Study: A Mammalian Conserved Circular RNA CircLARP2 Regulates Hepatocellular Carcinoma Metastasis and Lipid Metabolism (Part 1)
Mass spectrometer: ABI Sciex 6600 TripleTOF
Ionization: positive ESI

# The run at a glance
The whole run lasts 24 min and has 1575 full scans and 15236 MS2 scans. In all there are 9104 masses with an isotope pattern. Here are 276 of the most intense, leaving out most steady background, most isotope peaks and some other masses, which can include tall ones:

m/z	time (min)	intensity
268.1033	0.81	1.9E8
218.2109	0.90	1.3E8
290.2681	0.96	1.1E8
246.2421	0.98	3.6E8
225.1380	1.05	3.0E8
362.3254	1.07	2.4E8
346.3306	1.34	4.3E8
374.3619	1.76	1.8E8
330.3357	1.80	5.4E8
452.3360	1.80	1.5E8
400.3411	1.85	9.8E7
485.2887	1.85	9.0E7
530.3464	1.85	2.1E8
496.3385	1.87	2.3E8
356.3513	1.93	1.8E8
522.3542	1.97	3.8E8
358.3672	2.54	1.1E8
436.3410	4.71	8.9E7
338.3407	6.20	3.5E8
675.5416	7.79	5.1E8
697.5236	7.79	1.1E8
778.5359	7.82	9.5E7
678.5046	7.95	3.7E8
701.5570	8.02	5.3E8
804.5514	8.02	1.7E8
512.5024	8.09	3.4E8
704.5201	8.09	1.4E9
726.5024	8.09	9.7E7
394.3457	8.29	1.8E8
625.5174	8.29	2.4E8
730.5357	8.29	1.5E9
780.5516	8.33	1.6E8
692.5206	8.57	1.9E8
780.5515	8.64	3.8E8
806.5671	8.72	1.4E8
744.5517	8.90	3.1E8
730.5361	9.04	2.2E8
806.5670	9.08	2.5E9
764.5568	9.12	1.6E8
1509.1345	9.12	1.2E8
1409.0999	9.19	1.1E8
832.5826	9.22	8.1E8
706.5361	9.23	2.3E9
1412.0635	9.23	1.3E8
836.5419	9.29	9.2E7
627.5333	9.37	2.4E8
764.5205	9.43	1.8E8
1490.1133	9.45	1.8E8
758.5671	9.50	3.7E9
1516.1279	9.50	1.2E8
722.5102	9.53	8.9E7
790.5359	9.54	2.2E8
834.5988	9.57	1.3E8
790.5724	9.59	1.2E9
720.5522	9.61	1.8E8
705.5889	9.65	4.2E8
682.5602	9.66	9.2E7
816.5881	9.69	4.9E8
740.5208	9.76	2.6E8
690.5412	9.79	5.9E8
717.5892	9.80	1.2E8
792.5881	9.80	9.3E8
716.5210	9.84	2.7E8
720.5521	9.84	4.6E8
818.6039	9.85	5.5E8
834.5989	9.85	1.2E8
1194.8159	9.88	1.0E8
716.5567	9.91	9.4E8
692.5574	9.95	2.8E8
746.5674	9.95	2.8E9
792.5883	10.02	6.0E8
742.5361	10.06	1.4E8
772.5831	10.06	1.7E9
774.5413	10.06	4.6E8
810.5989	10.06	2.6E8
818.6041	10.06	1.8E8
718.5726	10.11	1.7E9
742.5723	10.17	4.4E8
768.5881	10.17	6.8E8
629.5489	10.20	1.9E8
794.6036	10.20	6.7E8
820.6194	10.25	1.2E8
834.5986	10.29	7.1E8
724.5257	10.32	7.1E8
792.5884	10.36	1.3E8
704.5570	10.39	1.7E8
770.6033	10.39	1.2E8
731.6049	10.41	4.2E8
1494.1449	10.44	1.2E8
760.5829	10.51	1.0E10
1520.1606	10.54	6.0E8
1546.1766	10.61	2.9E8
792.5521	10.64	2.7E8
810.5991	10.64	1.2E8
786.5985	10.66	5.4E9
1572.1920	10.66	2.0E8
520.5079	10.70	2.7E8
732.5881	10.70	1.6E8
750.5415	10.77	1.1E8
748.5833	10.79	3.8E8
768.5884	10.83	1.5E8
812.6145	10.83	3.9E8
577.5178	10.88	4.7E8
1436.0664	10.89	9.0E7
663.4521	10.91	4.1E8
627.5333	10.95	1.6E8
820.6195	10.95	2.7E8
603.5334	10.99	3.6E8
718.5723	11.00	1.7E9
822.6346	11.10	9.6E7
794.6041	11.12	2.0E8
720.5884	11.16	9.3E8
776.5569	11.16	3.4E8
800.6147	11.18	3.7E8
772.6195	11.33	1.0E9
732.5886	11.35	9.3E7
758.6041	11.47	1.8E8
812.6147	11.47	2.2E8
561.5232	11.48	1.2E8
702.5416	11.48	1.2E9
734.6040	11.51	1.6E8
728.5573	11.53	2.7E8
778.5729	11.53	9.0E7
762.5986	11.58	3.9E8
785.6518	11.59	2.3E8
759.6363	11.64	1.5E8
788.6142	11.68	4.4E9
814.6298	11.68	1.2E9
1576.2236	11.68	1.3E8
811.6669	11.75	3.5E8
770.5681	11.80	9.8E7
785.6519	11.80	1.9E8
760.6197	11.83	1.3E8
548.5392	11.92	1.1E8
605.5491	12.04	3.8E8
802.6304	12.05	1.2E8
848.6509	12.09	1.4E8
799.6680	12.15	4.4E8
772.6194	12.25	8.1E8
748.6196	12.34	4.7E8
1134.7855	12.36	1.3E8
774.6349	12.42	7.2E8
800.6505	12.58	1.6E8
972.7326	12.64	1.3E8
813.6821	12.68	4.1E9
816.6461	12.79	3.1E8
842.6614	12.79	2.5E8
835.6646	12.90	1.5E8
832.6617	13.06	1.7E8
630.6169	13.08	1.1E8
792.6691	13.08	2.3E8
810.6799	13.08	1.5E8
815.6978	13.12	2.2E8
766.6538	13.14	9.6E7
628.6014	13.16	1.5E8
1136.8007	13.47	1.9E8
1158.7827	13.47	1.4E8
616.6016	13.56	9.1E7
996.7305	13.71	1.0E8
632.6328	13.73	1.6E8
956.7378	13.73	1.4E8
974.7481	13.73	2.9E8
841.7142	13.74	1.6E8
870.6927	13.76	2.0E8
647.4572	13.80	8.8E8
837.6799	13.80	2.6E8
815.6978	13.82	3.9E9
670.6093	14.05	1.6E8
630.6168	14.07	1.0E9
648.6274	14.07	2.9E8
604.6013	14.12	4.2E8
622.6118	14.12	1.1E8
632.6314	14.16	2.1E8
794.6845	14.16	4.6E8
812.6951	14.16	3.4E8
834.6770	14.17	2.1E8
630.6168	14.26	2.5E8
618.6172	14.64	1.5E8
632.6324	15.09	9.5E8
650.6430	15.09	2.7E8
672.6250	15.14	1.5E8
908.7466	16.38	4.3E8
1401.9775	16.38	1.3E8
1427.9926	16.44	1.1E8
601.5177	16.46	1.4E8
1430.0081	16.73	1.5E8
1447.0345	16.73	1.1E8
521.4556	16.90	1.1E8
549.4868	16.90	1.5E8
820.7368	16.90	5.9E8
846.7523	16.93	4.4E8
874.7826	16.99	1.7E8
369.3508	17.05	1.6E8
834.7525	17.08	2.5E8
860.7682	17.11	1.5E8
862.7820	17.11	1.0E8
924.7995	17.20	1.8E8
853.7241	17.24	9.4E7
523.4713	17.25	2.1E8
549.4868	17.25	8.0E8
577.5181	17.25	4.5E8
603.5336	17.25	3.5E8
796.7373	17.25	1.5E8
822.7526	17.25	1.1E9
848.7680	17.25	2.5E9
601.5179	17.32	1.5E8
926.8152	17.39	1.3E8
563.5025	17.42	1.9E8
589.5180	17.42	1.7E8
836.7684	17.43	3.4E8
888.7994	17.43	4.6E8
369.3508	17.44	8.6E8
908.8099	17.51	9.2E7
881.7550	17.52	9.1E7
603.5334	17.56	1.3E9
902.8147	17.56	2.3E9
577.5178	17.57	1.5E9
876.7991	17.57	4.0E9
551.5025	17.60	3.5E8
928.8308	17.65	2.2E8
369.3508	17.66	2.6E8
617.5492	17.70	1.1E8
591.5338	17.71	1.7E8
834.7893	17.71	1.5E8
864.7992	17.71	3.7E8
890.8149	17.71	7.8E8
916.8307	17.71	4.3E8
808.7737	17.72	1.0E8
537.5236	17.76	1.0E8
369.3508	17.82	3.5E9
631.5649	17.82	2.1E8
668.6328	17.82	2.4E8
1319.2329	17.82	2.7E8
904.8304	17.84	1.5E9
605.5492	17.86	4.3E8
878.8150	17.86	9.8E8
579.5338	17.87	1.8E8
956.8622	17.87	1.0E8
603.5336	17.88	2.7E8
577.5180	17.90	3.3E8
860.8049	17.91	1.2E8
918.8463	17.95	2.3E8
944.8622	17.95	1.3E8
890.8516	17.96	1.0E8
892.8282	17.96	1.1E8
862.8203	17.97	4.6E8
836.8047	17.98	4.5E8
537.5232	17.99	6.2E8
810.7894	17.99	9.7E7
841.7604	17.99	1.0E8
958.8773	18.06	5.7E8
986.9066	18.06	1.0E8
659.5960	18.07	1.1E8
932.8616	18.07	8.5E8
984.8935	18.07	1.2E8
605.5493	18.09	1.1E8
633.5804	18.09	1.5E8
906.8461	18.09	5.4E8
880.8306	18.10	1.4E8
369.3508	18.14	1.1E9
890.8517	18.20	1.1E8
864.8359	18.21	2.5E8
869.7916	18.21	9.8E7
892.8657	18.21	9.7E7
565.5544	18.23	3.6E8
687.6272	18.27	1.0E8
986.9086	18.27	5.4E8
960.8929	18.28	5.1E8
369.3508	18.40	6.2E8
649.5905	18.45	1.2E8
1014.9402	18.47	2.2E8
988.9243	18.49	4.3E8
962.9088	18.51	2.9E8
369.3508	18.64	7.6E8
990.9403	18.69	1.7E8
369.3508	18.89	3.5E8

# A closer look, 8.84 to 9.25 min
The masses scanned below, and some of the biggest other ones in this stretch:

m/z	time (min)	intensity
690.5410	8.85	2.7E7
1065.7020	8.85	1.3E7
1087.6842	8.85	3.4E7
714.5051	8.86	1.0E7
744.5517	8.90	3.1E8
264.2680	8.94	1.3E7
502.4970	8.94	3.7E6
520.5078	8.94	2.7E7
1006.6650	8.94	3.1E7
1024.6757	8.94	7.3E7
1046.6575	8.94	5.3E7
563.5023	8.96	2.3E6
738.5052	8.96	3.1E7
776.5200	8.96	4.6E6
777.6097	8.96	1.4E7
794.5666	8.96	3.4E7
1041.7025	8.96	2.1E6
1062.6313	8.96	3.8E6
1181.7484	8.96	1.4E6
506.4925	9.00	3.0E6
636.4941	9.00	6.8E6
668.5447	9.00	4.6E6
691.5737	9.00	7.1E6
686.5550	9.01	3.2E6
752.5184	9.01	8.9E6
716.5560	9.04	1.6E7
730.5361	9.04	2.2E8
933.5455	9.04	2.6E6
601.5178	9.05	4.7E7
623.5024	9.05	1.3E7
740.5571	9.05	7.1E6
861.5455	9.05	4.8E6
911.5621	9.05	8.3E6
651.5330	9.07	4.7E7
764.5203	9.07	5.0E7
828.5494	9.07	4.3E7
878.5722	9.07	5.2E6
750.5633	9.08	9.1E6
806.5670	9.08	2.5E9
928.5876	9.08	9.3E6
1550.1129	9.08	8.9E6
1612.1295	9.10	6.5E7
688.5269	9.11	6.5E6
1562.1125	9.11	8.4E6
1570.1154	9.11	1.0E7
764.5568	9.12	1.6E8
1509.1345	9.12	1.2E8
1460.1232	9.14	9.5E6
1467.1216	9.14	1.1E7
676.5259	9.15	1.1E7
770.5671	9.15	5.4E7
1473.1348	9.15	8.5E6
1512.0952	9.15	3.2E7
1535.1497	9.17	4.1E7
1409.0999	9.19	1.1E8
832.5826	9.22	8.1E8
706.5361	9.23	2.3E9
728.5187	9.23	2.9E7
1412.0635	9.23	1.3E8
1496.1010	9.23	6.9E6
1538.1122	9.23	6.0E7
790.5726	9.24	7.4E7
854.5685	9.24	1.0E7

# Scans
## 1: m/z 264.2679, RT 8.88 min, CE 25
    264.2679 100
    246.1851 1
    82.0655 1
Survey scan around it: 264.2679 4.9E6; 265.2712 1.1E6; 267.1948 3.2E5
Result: The ion is C18H34N+. Possibly formed in the source.
Peaks: 82.0655 = C5H8N+ | 264.2679 = C18H34N+ precursor

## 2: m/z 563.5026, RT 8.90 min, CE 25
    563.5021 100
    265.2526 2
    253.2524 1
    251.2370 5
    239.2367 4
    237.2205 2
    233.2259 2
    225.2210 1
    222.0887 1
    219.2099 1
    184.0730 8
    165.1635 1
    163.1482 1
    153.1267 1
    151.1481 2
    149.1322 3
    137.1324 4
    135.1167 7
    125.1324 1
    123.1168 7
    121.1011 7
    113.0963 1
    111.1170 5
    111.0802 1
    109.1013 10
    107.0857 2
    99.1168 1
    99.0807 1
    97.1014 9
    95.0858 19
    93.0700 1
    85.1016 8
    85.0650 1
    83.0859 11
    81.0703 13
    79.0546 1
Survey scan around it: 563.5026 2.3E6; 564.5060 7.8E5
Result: The ion is best explained as C36H67O4+.
Peaks: 79.0546 = C6H7+ | 81.0703 = C6H9+ | 83.0859 = C6H11+ | 85.0650 = C5H9O+ | 85.1016 = C6H13+ | 93.0700 = C7H9+ | 95.0858 = C7H11+ | 97.1014 = C7H13+ | 107.0857 = C8H11+ | 109.1013 = C8H13+ | 111.1170 = C8H15+ | 121.1011 = C9H13+ | 123.1168 = C9H15+ | 125.1324 = C9H17+ | 135.1167 = C10H15+ | 137.1324 = C10H17+ | 149.1322 = C11H17+ | 151.1481 = C11H19+ | 153.1267 = C10H17O+ | 163.1482 = C12H19+ | 225.2210 = C15H29O+ | 233.2259 = C17H29+ | 237.2205 = C16H29O+ | 239.2367 = C16H31O+ | 251.2370 = C17H31O+ | 253.2524 = C17H33O+ | 265.2526 = C18H33O+ | 563.5021 = C36H67O4+ precursor

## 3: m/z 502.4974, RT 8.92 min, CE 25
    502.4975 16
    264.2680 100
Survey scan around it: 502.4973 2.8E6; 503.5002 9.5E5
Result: The ion is C34H64NO+. Possibly formed in the source.
Peaks: 264.2680 = C18H34N+ | 502.4975 = C34H64NO+ precursor

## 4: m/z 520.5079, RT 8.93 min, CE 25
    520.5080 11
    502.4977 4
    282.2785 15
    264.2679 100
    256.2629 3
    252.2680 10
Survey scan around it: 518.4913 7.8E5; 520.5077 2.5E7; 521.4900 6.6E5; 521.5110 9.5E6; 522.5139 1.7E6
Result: The ion is C34H66NO2+.
Peaks: 252.2680 = C17H34N+ | 264.2679 = C18H34N+ | 282.2785 = C18H36NO+ | 520.5080 = C34H66NO2+ precursor

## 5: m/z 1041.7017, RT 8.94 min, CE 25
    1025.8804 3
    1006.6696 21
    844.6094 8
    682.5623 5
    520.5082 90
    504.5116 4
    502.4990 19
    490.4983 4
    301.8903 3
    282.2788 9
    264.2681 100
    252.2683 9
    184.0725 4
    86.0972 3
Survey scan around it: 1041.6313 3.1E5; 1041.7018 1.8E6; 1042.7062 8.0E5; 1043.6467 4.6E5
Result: [M+NH4]+ of C52H97NO18; a weak lead is iGb3Cer d18:1/16:0, CCCCCCCCCCCCCC=CC(O)C(COC1OC(CO)C(OC2OC(CO)C(O)C(OC3OC(CO)C(O)C(O)C3O)C2O)C(O)C1O)NC(=O)CCCCCCCCCCCCCCC or something close to it.
Peaks: 252.2683 = C17H34N+ | 264.2681 = C18H34N+ | 282.2788 = C18H36NO+ | 502.4990 = C34H64NO+ | 682.5623 = C40H76NO7+ | 1006.6696 = C52H96NO17+ loss of H2O + NH3

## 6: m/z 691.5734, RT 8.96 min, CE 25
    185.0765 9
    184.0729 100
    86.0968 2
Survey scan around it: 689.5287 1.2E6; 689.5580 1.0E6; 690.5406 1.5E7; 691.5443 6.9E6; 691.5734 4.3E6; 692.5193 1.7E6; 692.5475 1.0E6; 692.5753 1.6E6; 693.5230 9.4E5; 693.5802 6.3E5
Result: Likely formula C38H79N2O6P ([M+H]+, ion C38H80N2O6P+). Class: Sphingolipids.
Peaks: 184.0729 = C5H15NO4P+

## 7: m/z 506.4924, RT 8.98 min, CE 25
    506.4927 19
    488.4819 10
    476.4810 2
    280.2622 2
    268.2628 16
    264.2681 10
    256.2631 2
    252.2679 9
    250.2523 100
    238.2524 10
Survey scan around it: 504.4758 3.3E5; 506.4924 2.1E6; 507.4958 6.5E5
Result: Likely formula C33H65NO3 ([M+H-H2O]+, ion C33H64NO2+).
Peaks: 238.2524 = C16H32N+ | 250.2523 = C17H32N+ | 252.2679 = C17H34N+ | 264.2681 = C18H34N+ | 268.2628 = C17H34NO+ | 488.4819 = C33H62NO+ loss of H2O | 506.4927 = C33H64NO2+ precursor

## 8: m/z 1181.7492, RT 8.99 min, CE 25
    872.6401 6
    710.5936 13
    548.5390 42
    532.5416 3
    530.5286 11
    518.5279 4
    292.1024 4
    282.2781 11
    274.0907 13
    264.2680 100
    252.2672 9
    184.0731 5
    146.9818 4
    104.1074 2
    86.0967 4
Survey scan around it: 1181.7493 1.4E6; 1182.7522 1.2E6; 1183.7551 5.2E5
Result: Likely formula C59H108N2O21 ([M+H]+, ion C59H109N2O21+).
Candidates for C59H108N2O21 [M+H]+, with the chance of each: GM3 d18:1/18:0, CCCCCCCCCCCCCC=CC(O)C(COC1OC(CO)C(OC2OC(CO)C(O)C(OC3(C(=O)O)CC(O)C(NC(C)=O)C(C(O)C(O)CO)O3)C2O)C(O)C1O)NC(=O)CCCCCCCCCCCCCCCCC, p=0.50 | CCCCCCCCCCCCCC=CC(O)C(COC1OC(CO)C(OC2OC(COC3(C(=O)O)CC(O)C(NC(C)=O)C(C(O)C(O)CO)O3)C(O)C(O)C2O)C(O)C1O)NC(=O)CCCCCCCCCCCCCCCCC, p=0.09 | CCCCCCCCCCCCCC=CC(O)C(COC1OC(CO)C(OC2OC(CO)C(O)C(OC3C(C(=O)O)OC(C(O)C(O)CO)C(NC(C)=O)C3O)C2O)C(O)C1O)NC(=O)CCCCCCCCCCCCCCCCC, p=0.08 | something else, p=0.33
Peaks: 264.2680 = C18H34N+ | 292.1024 = C11H18NO8+ | 710.5936 = C42H80NO7+

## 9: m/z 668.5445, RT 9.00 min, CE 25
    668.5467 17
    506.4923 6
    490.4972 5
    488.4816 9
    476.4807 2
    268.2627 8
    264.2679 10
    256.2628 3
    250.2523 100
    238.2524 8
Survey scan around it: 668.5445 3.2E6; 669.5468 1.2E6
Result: Likely formula C39H75NO8 ([M+H-H2O]+, ion C39H74NO7+).
Peaks: 238.2524 = C16H32N+ | 250.2523 = C17H32N+ | 264.2679 = C18H34N+ | 488.4816 = C33H62NO+ | 490.4972 = C33H64NO+ | 506.4923 = C33H64NO2+ | 668.5467 = C39H74NO7+ precursor

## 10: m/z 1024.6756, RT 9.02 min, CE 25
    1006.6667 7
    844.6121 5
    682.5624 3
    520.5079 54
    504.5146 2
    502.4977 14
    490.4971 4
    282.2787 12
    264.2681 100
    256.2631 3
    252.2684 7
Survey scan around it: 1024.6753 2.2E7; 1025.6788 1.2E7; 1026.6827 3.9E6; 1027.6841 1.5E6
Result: Comes out with scan 5, and together they fit one molecule, C52H97NO18, as [M+NH4]+ there and [M+H]+ here. The ion is then C52H98NO18+.
Candidates for C52H97NO18 [M+H]+, with the chance of each: CCCCCCCCCCCCCC=CC(O)C(COC1OC(CO)C(OC2OC(CO)C(OC3OC(CO)C(O)C(O)C3O)C(O)C2O)C(O)C1O)NC(=O)CCCCCCCCCCCCCCC, p=0.29 | iGb3Cer d18:1/16:0, CCCCCCCCCCCCCC=CC(O)C(COC1OC(CO)C(OC2OC(CO)C(O)C(OC3OC(CO)C(O)C(O)C3O)C2O)C(O)C1O)NC(=O)CCCCCCCCCCCCCCC, p=0.09 | CCCCCCCCCCCCCC=CC(O)C(COC1OC(COC2OC(COC3OC(CO)C(O)C(O)C3O)C(O)C(O)C2O)C(O)C(O)C1O)NC(=O)CCCCCCCCCCCCCCC, p=0.05 | something else, p=0.57
Peaks: 252.2684 = C17H34N+ | 264.2681 = C18H34N+ | 282.2787 = C18H36NO+ | 502.4977 = C34H64NO+ | 1006.6667 = C52H96NO17+ loss of H2O

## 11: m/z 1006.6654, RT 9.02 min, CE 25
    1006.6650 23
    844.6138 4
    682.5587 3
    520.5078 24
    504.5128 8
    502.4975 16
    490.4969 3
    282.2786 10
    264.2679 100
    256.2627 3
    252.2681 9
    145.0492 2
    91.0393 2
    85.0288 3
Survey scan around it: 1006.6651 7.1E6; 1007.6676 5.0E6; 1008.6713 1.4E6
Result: Elutes with scan 5, and together they fit one molecule, C52H97NO18, as [M+NH4]+ there and [M+H-H2O]+ here. That would make the ion C52H96NO17+.
Candidates for C52H97NO18 [M+H-H2O]+, with the chance of each: CCCCCCCCCCCCCC=CC(O)C(COC1OC(CO)C(OC2OC(CO)C(OC3OC(CO)C(O)C(O)C3O)C(O)C2O)C(O)C1O)NC(=O)CCCCCCCCCCCCCCC, p=0.24 | iGb3Cer d18:1/16:0, CCCCCCCCCCCCCC=CC(O)C(COC1OC(CO)C(OC2OC(CO)C(O)C(OC3OC(CO)C(O)C(O)C3O)C2O)C(O)C1O)NC(=O)CCCCCCCCCCCCCCC, p=0.06 | CCCCCCCCCCCCCC=CC(O)C(COC1OC(COC2OC(COC3OC(CO)C(O)C(O)C3O)C(O)C(O)C2O)C(O)C(O)C1O)NC(=O)CCCCCCCCCCCCCCC, p=0.04 | something else, p=0.66
Peaks: 252.2681 = C17H34N+ | 264.2679 = C18H34N+ | 282.2786 = C18H36NO+ | 502.4975 = C34H64NO+ | 504.5128 = C34H66NO+ | 1006.6650 = C52H96NO17+ precursor

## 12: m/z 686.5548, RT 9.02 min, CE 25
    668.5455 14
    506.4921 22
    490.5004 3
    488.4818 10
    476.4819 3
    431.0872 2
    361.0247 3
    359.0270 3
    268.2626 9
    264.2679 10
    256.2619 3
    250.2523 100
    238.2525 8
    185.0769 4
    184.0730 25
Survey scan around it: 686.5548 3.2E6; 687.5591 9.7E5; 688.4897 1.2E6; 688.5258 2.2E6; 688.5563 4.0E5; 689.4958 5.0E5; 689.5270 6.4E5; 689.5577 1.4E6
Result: Elutes with scan 9, and the two masses fit one molecule, C39H75NO8, as [M+H-H2O]+ there and [M+H]+ here. A weak lead: HexCer 33:1;O2, C39H75NO8, [M+H]+.
Peaks: 238.2525 = C16H32N+ | 250.2523 = C17H32N+ | 264.2679 = C18H34N+ | 488.4818 = C33H62NO+ | 506.4921 = C33H64NO2+ | 668.5455 = C39H74NO7+ loss of H2O

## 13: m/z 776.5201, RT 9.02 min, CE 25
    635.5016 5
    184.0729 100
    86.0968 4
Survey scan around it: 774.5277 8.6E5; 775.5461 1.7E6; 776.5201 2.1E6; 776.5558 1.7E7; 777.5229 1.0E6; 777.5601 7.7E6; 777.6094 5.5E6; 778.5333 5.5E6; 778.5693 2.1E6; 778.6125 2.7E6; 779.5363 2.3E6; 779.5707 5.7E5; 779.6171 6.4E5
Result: Likely formula C44H74NO8P ([M+H]+, ion C44H75NO8P+).
Peaks: 86.0968 = C5H12N+ | 184.0729 = C5H15NO4P+

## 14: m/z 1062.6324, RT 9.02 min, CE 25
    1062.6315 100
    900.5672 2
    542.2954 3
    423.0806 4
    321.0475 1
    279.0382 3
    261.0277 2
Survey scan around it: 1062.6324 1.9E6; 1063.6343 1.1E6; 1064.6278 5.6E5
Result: Appears at about the same time as scan 5, and the two masses fit one molecule, C52H97NO18, as [M+NH4]+ there and [M+K]+ here. That would make the ion C52H97KNO18+.
Peaks: 261.0277 = C12H7NO6+• | 279.0382 = C12H9NO7+• | 321.0475 = C14H11NO8+• | 900.5672 = C42H87KNO16+ | 1062.6315 = C52H97KNO18+ precursor

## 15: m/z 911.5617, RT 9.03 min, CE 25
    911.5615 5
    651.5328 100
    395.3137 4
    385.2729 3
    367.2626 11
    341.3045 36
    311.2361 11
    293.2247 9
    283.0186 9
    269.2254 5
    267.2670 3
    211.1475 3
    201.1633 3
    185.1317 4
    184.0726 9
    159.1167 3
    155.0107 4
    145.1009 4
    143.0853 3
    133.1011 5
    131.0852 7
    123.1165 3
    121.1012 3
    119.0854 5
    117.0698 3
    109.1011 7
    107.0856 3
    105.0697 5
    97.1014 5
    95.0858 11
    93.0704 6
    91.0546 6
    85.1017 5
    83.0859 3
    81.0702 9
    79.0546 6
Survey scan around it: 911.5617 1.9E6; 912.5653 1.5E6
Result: Probably PI 40:6, C49H83O13P, as [M+H]+.
Peaks: 79.0546 = C6H7+ | 81.0702 = C6H9+ | 85.1017 = C6H13+ | 91.0546 = C7H7+ | 93.0704 = C7H9+ | 95.0858 = C7H11+ | 97.1014 = C7H13+ | 105.0697 = C8H9+ | 109.1011 = C8H13+ | 119.0854 = C9H11+ | 131.0852 = C10H11+ | 133.1011 = C10H13+ | 145.1009 = C11H13+ | 185.1317 = C14H17+ | 293.2247 = C15H34O3P+ | 341.3045 = C21H41O3+ | 367.2626 = C25H35O2+ | 651.5328 = C36H76O7P+ | 911.5615 = C49H84O13P+ precursor

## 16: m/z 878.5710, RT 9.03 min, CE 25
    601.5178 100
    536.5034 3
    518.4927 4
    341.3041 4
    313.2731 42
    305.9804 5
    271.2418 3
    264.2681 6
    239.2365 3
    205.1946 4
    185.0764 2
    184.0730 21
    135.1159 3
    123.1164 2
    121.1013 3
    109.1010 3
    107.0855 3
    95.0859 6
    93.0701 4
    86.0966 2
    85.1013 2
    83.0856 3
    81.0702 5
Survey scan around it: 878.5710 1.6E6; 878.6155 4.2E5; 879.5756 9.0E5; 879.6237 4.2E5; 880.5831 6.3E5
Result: PI 36:3, C45H81O13P, [M+NH4]+; phosphatidylinositol by its class-specific fragments.
Peaks: 81.0702 = C6H9+ | 93.0701 = C7H9+ | 95.0859 = C7H11+ | 264.2681 = C18H34N+ | 313.2731 = C19H37O3+ | 518.4927 = C34H64NO2+ | 601.5178 = C39H69O4+

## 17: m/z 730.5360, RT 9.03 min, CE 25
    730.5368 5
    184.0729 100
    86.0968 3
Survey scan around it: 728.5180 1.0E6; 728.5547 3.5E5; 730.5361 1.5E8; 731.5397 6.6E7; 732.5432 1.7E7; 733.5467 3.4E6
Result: The ion is C40H77NO8P+.
Peaks: 184.0729 = C5H15NO4P+ | 730.5368 = C40H77NO8P+ precursor

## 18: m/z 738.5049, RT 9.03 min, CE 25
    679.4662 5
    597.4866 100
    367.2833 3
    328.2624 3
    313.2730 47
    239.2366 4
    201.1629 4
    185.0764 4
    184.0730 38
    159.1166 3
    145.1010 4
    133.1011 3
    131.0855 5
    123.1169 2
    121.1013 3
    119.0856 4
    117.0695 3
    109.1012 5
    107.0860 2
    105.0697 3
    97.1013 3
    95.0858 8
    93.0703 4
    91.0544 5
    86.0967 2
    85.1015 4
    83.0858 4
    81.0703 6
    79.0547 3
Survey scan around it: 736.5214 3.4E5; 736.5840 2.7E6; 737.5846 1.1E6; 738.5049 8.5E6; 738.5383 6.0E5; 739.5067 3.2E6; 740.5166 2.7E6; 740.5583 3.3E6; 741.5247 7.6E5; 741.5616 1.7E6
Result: The ion is C41H73NO8P+.

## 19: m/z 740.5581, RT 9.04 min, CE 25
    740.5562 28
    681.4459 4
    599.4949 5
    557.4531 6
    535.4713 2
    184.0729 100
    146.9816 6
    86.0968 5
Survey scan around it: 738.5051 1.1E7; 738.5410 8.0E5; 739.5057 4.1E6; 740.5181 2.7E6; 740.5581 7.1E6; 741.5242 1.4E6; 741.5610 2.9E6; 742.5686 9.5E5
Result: Probably PC O-34:4, C42H78NO7P, as [M+H]+.
Peaks: 86.0968 = C5H12N+ | 184.0729 = C5H15NO4P+ | 740.5562 = C42H79NO7P+ precursor

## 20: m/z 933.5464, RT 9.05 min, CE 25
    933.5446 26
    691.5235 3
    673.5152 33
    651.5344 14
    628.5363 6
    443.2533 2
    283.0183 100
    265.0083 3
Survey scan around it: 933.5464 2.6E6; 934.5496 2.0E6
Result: Elutes with scan 15, and the two masses fit one molecule, C49H83O13P, as [M+H]+ there and [M+Na]+ here. Lipid PI 40:6 (C49H83O13P, [M+Na]+); chains and positions are not fixed.
Peaks: 283.0183 = C6H13NaO9P+ | 933.5446 = C49H83NaO13P+ precursor

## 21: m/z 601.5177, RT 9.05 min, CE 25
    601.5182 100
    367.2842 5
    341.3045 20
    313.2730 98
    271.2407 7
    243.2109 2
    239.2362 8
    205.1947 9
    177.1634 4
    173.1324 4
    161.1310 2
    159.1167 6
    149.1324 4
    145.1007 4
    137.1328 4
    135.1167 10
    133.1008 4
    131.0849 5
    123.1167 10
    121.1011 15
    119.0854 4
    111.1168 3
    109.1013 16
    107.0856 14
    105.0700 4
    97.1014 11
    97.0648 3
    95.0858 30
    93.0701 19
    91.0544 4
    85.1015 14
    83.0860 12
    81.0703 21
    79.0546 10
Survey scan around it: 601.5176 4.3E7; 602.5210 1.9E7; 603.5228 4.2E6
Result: The ion is C39H69O4+.
Peaks: 79.0546 = C6H7+ | 81.0703 = C6H9+ | 83.0860 = C6H11+ | 85.1015 = C6H13+ | 93.0701 = C7H9+ | 95.0858 = C7H11+ | 97.1014 = C7H13+ | 105.0700 = C8H9+ | 107.0856 = C8H11+ | 109.1013 = C8H13+ | 121.1011 = C9H13+ | 123.1167 = C9H15+ | 131.0849 = C10H11+ | 135.1167 = C10H15+ | 137.1328 = C10H17+ | 159.1167 = C12H15+ | 205.1947 = C15H25+ | 239.2362 = C16H31O+ | 313.2730 = C19H37O3+ | 341.3045 = C21H41O3+ | 367.2842 = C22H39O4+ | 601.5182 = C39H69O4+ precursor

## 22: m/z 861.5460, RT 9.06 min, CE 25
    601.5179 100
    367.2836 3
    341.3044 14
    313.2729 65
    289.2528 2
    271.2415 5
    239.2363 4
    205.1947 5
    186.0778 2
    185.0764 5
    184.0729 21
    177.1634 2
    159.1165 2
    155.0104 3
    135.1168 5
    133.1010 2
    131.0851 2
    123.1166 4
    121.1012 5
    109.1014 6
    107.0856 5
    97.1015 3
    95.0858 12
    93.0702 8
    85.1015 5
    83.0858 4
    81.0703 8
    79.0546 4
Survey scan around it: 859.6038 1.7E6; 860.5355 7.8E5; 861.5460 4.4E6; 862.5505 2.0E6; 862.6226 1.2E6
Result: Comes out with scan 16, and together they fit one molecule, C45H81O13P, as [M+NH4]+ there and [M+H]+ here. The ion is then C45H82O13P+.
Peaks: 81.0703 = C6H9+ | 83.0858 = C6H11+ | 85.1015 = C6H13+ | 93.0702 = C7H9+ | 95.0858 = C7H11+ | 107.0856 = C8H11+ | 109.1014 = C8H13+ | 121.1012 = C9H13+ | 135.1168 = C10H15+ | 205.1947 = C15H25+ | 239.2363 = C16H31O+ | 271.2415 = C20H31+ | 341.3044 = C21H41O3+ | 601.5179 = C39H69O4+

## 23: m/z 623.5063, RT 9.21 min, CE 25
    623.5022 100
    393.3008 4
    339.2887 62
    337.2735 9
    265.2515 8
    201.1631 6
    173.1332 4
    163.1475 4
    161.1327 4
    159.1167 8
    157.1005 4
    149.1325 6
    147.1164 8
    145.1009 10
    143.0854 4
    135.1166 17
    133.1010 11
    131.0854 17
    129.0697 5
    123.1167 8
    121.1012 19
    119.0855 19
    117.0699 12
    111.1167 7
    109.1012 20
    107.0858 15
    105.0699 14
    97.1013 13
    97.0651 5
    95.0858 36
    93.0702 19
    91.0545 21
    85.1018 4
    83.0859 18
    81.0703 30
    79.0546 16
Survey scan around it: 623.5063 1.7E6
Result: Small ions: 161.1327 C12H17+, 159.1167 C12H15+, 149.1325 C11H17+, 145.1009 C11H13+, 143.0854 C11H11+, 135.1166 C10H15+, 133.1010 C10H13+, 131.0854 C10H11+, 129.0697 C10H9+, 123.1167 C9H15+, 121.1012 C9H13+, 119.0855 C9H11+, 117.0699 C9H9+, 111.1167 C8H15+, 109.1012 C8H13+, 107.0858 C8H11+, 105.0699 C8H9+, 97.1013 C7H13+, 97.0651 C6H9O+, 95.0858 C7H11+, 93.0702 C7H9+, 91.0545 C7H7+, 85.1018 C6H13+, 83.0859 C6H11+, 81.0703 C6H9+, 79.0546 C6H7+.

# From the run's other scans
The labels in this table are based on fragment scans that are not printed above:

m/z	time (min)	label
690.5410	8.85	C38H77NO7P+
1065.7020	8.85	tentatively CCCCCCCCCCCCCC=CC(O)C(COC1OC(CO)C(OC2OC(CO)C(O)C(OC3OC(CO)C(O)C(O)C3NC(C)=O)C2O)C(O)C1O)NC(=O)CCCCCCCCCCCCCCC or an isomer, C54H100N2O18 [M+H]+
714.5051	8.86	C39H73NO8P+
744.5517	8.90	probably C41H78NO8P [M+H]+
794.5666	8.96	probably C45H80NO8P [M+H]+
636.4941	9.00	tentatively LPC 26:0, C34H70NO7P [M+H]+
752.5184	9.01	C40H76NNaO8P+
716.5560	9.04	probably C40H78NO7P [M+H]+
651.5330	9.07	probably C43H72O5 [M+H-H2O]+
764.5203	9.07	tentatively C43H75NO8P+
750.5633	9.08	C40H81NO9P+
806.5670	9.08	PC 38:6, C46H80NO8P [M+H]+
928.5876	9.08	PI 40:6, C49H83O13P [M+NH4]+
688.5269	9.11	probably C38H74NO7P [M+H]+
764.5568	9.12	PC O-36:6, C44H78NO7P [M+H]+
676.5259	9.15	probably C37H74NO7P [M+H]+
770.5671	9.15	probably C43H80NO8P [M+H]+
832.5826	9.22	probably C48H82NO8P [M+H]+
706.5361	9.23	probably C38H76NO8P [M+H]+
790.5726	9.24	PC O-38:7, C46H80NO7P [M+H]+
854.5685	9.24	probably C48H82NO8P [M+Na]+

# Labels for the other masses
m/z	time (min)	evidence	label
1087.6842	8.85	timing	probably [M+Na]+ of the molecule that gives 1065.7020 (C54H100N2O18)
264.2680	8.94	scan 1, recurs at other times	C18H34N+ (perhaps background, or a peak's tail)
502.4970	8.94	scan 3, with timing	C34H64NO+, probably an in-source fragment of the molecule that gives 1041.7025 (tentatively iGb3Cer d18:1/16:0 or an isomer)
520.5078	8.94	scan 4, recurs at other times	C34H66NO2+ (perhaps background, or a peak's tail)
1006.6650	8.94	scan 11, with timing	probably [M+H-H2O]+ of the molecule that gives 1041.7025 (tentatively iGb3Cer d18:1/16:0 or an isomer)
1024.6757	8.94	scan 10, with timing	probably [M+H]+ of the molecule that gives 1041.7025 (tentatively iGb3Cer d18:1/16:0 or an isomer)
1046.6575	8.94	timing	probably [M+Na]+ of the molecule that gives 1041.7025 (tentatively iGb3Cer d18:1/16:0 or an isomer)
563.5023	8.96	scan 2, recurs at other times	C36H67O4+ (perhaps background, or a peak's tail)
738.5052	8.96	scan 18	probably C41H73NO8P+
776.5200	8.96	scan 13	probably C44H74NO8P [M+H]+
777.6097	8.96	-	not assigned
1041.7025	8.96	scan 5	tentatively iGb3Cer d18:1/16:0 or an isomer, C52H97NO18 [M+NH4]+
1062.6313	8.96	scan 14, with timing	probably [M+K]+ of the molecule that gives 1041.7025 (tentatively iGb3Cer d18:1/16:0 or an isomer)
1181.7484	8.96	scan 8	probably C59H108N2O21 [M+H]+
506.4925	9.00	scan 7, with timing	C33H64NO2+, probably an in-source fragment of the molecule that gives 686.5550 (tentatively HexCer 33:1;O2)
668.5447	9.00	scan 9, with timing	probably [M+H-H2O]+ of the molecule that gives 686.5550 (tentatively HexCer 33:1;O2)
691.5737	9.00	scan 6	probably C38H79N2O6P [M+H]+
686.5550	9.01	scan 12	tentatively HexCer 33:1;O2, C39H75NO8 [M+H]+
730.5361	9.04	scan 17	C40H77NO8P+
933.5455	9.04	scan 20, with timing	probably [M+Na]+ of the molecule that gives 911.5621 (likely PI 40:6)
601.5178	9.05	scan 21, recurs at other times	C39H69O4+ (perhaps background, or a peak's tail)
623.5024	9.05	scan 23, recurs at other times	not assigned (perhaps background, or a peak's tail)
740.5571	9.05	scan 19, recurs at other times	likely PC O-34:4, C42H78NO7P [M+H]+ (perhaps background, or a peak's tail)
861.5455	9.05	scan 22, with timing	probably [M+H]+ of the molecule that gives 878.5722 (PI 36:3)
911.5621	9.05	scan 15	likely PI 40:6, C49H83O13P [M+H]+
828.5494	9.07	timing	probably [M+Na]+ of the molecule that gives 806.5670 (PC 38:6)
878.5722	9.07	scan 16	PI 36:3, C45H81O13P [M+NH4]+
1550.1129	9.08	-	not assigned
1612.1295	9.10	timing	probably [2M+H]+ of the molecule that gives 806.5670 (PC 38:6)
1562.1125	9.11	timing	probably [2M+Na]+ of the molecule that gives 770.5671 (C43H80NO8P)
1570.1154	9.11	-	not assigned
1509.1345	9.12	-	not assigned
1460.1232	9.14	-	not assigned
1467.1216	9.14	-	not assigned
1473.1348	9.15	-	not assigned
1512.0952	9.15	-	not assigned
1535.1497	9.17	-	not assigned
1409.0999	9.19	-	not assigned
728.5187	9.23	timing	probably [M+Na]+ of the molecule that gives 706.5361 (C38H76NO8P)
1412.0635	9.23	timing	probably [2M+H]+ of the molecule that gives 706.5361 (C38H76NO8P)
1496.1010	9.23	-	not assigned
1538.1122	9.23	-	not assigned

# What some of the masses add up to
- At 8.85 min, 2 masses probably come from one molecule, tentatively CCCCCCCCCCCCCC=CC(O)C(COC1OC(CO)C(OC2OC(CO)C(O)C(OC3OC(CO)C(O)C(O)C3NC(C)=O)C2O)C(O)C1O)NC(=O)CCCCCCCCCCCCCCC or an isomer (C54H100N2O18): 1065.7020 [M+H]+ and 1087.6842 [M+Na]+.
- At 8.96 min, 6 masses probably come from one molecule, tentatively iGb3Cer d18:1/16:0 or an isomer (C52H97NO18): 1041.7025 [M+NH4]+, 1024.6757 [M+H]+, 1046.6575 [M+Na]+, 1062.6313 [M+K]+, 1006.6650 [M+H-H2O]+ and 502.4970 fragment.
- At 9.01 min, 3 masses probably come from one molecule, tentatively HexCer 33:1;O2 (C39H75NO8): 686.5550 [M+H]+, 668.5447 [M+H-H2O]+ and 506.4925 fragment.
- At 9.05 min, 2 masses probably come from one molecule, likely PI 40:6 (C49H83O13P): 911.5621 [M+H]+ and 933.5455 [M+Na]+.
- At 9.07 min, 2 masses probably come from one molecule, PI 36:3 (C45H81O13P): 878.5722 [M+NH4]+ and 861.5455 [M+H]+.
- At 9.08 min, 3 masses probably come from one molecule, PC 38:6 (C46H80NO8P): 806.5670 [M+H]+, 828.5494 [M+Na]+ and 1612.1295 [2M+H]+.
- At 9.15 min, 2 masses probably come from one molecule, C43H80NO8P: 770.5671 [M+H]+ and 1562.1125 [2M+Na]+.
- At 9.23 min, 3 masses probably come from one molecule, C38H76NO8P: 706.5361 [M+H]+, 728.5187 [M+Na]+ and 1412.0635 [2M+H]+.